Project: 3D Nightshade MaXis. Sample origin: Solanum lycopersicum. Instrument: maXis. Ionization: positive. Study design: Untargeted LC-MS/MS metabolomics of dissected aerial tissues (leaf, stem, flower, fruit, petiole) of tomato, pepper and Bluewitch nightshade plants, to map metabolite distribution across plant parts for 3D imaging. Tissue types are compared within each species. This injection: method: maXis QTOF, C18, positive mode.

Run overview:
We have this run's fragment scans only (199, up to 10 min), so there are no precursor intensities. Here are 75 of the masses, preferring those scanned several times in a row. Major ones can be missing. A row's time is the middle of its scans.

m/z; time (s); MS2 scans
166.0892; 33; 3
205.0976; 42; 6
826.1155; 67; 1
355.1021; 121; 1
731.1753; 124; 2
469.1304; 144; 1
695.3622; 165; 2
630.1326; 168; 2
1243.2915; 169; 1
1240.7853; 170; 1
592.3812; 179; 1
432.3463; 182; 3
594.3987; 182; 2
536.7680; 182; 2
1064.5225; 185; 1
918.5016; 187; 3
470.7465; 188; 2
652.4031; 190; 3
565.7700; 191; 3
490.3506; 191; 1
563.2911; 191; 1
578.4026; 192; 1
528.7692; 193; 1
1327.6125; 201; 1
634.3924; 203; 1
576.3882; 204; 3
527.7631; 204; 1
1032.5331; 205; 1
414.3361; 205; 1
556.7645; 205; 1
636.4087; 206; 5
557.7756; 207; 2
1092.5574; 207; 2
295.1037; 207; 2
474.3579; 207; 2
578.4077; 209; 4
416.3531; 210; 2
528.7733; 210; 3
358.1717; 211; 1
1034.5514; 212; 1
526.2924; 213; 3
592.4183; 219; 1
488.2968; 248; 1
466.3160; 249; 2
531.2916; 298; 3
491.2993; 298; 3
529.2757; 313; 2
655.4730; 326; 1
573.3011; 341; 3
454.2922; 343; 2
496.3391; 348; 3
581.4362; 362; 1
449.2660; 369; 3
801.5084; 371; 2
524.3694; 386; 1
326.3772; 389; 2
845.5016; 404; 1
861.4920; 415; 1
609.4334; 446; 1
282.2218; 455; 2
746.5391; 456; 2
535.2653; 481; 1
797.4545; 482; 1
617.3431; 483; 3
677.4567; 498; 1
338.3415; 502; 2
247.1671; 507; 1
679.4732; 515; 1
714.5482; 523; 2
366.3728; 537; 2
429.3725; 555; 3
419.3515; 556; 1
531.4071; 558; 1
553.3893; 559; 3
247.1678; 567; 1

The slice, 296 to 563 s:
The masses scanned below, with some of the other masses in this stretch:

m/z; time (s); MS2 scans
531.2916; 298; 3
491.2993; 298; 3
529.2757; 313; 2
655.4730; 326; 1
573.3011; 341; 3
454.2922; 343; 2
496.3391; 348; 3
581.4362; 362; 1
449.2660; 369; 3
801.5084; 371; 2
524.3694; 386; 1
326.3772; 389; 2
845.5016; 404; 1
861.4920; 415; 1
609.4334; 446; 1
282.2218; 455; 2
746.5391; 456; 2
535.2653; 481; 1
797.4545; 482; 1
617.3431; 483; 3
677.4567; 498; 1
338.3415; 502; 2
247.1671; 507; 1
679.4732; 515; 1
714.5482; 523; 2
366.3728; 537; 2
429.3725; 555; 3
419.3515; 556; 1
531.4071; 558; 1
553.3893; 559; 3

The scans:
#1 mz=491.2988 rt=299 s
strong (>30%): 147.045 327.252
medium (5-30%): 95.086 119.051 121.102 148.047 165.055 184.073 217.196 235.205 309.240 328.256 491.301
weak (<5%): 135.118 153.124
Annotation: Likely formula C28H42O7 ([M+H]+, ion C28H43O7+). Estimated probability 0.85.
Peak assignments: 95.086 C7H11+ | 121.102 C9H13+ | 135.118 C10H15+ | 147.045 C9H7O2+ | 165.055 C9H9O3+ | 217.196 C16H25+ | 235.205 C16H27O+ | 309.240 C19H33O3+ loss of C9H10O4 | 327.252 C19H35O4+ loss of C9H8O3 | 491.301 C28H43O7+ precursor

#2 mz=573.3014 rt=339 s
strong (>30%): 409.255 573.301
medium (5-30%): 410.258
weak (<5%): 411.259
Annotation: Probably LPI 16:0, C25H49O12P, as [M+H]+. This scan alone may not settle the call. Estimated probability 0.80.
Peak assignments: 409.255 C23H37O6+ | 573.301 C25H50O12P+ precursor

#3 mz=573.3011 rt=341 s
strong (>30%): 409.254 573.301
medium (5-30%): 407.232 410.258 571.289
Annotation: Composition C25H50O12P+; not identified further. This scan alone may not settle the call.

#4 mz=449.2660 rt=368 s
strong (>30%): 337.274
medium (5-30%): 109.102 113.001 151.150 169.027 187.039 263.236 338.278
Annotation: [M+H]+ of C22H41O7P; a weak lead is CCCCCC=CCC=CCCCCCCCC(=O)OCC(O)COP(=O)(O)OC or something close to it. Estimated probability 0.60. Class: Glycerophospholipids.
Peak assignments: 109.102 C8H13+ | 113.001 CH6O4P+ | 187.039 C11H7O3+ | 263.236 C18H31O+ loss of C4H11O6P | 337.274 C21H37O3+ loss of CH5O4P

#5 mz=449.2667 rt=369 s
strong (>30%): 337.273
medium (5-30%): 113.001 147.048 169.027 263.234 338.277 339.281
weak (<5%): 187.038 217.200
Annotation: [M+H]+ of C22H41O7P; a weak lead is CCCCCC=CCC=CCCCCCCCC(=O)OCC(O)COP(=O)(O)OC or something close to it. Estimated probability 0.59. Class: Glycerophospholipids.
Peak assignments: 113.001 CH6O4P+ | 169.027 C4H10O5P+ | 337.273 C21H37O3+ loss of CH5O4P

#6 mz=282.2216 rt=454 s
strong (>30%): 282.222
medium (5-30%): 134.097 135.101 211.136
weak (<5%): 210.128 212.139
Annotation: [M+H]+ of C20H27N; best candidate, uncertain: N-phenyl-4-(2,4,4-trimethylpentan-2-yl)aniline, CC(C)(C)CC(C)(C)c1ccc(Nc2ccccc2)cc1. Estimated probability 0.57. Class: Benzene and substituted derivatives.
Peak assignments: 134.097 C9H12N+ loss of C11H16 | 210.128 C15H16N+ loss of C5H12 | 282.222 C20H28N+ precursor
Structure candidates for C20H27N [M+H]+, most likely first: N-phenyl-4-(2,4,4-trimethylpentan-2-yl)aniline, CC(C)(C)CC(C)(C)c1ccc(Nc2ccccc2)cc1 0.57 | DBDPA, CC(C)(C)c1ccc(Nc2ccc(C(C)(C)C)cc2)cc1 0.10 | 4-(2-methylheptan-2-yl)-N-phenylaniline, CCCCCC(C)(C)c1ccc(Nc2ccccc2)cc1 0.06 | not listed 0.27

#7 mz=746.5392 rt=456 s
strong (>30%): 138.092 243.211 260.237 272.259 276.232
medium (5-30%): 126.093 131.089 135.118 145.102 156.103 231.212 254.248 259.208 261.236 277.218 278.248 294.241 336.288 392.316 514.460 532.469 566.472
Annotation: Formula candidates: C40H76NO11+, score 0.21. By mass alone: 156.103 C8H14NO2+, 145.102 C11H13+, 138.092 C8H12NO+, 135.118 C10H15+.

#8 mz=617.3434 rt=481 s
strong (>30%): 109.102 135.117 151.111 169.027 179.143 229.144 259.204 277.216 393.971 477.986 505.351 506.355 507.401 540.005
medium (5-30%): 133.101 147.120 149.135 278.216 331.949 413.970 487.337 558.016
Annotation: By mass alone: 135.117 C10H15+, 133.101 C10H13+, 109.102 C8H13+.

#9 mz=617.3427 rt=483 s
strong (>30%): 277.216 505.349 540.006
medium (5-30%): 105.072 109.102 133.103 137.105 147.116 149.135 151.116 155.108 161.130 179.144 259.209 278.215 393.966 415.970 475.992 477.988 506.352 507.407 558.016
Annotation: By mass alone: 155.108 C9H15O2+, 109.102 C8H13+.

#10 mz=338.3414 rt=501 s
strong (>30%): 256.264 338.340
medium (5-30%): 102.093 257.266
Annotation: Likely N-cyclohexylhexadecanamide, CCCCCCCCCCCCCCCC(=O)NC1CCCCC1 or a close isomer (C22H43NO, [M+H]+). Estimated probability 0.75. Class: Fatty Acyls.
Peak assignments: 256.264 C16H34NO+ loss of C6H10 | 338.340 C22H44NO+ precursor

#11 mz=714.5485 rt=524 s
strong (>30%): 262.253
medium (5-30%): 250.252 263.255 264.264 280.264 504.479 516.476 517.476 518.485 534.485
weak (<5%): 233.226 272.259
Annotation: A weak lead: HexCer 34:2;O3, C40H75NO9, [M+H]+. Estimated probability 0.53.
Peak assignments: 233.226 C17H29+ | 250.252 C17H32N+ | 262.253 C18H32N+ | 272.259 C16H34NO2+ | 280.264 C18H34NO+ | 504.479 C33H62NO2+ | 516.476 C34H62NO2+ loss of C6H14O7 | 517.476 C38H61+ | 534.485 C34H64NO3+ loss of C6H12O6

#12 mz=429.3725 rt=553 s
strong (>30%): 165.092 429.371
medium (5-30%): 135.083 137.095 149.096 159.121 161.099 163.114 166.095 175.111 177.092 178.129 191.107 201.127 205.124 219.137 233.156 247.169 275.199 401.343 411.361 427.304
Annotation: Likely formula C29H48O2 ([M+H]+, ion C29H49O2+). Estimated probability 0.71. Class: Prenol lipids.
Peak assignments: 137.095 C9H13O+ | 149.096 C10H13O+ | 165.092 C10H13O2+ | 175.111 C12H15O+ | 177.092 C11H13O2+ | 191.107 C12H15O2+ | 201.127 C14H17O+ | 219.137 C14H19O2+ | 247.169 C16H23O2+ loss of C13H26 | 275.199 C18H27O2+ loss of C11H22 | 401.343 C27H45O2+ loss of C2H4 | 411.361 C29H47O+ loss of H2O | 429.371 C29H49O2+ precursor

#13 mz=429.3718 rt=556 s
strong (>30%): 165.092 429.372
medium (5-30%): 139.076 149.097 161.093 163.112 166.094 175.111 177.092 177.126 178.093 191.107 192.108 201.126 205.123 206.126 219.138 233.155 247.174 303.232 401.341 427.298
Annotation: Likely formula C29H48O2 ([M+H]+, ion C29H49O2+). Estimated probability 0.71. Class: Prenol lipids.
Peak assignments: 139.076 C8H11O2+ | 149.097 C10H13O+ | 163.112 C11H15O+ | 165.092 C10H13O2+ | 175.111 C12H15O+ | 177.092 C11H13O2+ | 177.126 C12H17O+ | 191.107 C12H15O2+ | 201.126 C14H17O+ | 205.123 C13H17O2+ | 219.138 C14H19O2+ | 233.155 C15H21O2+ loss of C14H28 | 303.232 C20H31O2+ loss of C9H18 | 401.341 C27H45O2+ loss of C2H4 | 429.372 C29H49O2+ precursor

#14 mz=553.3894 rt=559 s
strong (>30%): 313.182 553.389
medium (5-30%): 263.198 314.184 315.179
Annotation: Likely formula C30H58O5S ([M+Na]+, ion C30H58NaO5S+). Estimated probability 0.71.
Structure candidates for C30H58O5S [M+Na]+, most likely first: Didodecyl 3,3'-sulphinylbispropionate, CCCCCCCCCCCCOC(=O)CC[S+]([O-])CCC(=O)OCCCCCCCCCCCC 0.37 | not listed 0.63

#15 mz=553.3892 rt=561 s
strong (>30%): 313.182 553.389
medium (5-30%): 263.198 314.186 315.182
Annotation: Likely formula C30H58O5S ([M+Na]+, ion C30H58NaO5S+). Estimated probability 0.71.
Peak assignments: 263.198 C15H28NaO2+ | 553.389 C30H58NaO5S+ precursor
Structure candidates for C30H58O5S [M+Na]+, most likely first: Didodecyl 3,3'-sulphinylbispropionate, CCCCCCCCCCCCOC(=O)CC[S+]([O-])CCC(=O)OCCCCCCCCCCCC 0.37 | not listed 0.63

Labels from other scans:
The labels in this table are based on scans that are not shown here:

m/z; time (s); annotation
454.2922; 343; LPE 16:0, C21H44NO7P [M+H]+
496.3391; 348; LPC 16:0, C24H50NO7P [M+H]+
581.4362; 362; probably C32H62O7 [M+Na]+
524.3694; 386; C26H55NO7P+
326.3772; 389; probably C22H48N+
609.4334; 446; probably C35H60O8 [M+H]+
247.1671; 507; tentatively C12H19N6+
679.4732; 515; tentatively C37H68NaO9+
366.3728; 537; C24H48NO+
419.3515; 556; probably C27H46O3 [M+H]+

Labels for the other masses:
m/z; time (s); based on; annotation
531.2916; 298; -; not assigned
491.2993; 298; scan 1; probably C28H42O7 [M+H]+
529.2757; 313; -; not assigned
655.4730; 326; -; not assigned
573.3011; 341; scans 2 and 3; likely LPI 16:0, C25H49O12P [M+H]+
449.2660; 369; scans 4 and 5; tentatively CCCCCC=CCC=CCCCCCCCC(=O)OCC(O)COP(=O)(O)OC or an isomer, C22H41O7P [M+H]+
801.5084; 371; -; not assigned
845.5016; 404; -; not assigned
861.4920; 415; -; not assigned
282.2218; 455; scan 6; tentatively N-phenyl-4-(2,4,4-trimethylpentan-2-yl)aniline, C20H27N [M+H]+, usually a lab contaminant
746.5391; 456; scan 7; not assigned
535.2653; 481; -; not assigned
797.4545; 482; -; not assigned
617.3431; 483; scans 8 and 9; not assigned
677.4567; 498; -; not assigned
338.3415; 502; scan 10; likely N-cyclohexylhexadecanamide or an isomer, C22H43NO [M+H]+, usually a lab contaminant
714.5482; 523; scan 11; tentatively HexCer 34:2;O3, C40H75NO9 [M+H]+
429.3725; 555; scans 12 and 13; probably C29H48O2 [M+H]+
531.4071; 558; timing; probably [M+H]+ of the molecule that gives 553.3893 (C30H58O5S)
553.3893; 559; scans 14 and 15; probably C30H58O5S [M+Na]+

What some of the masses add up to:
- At 559 s, 2 masses probably come from one molecule, C30H58O5S: 553.3893 [M+Na]+ and 531.4071 [M+H]+.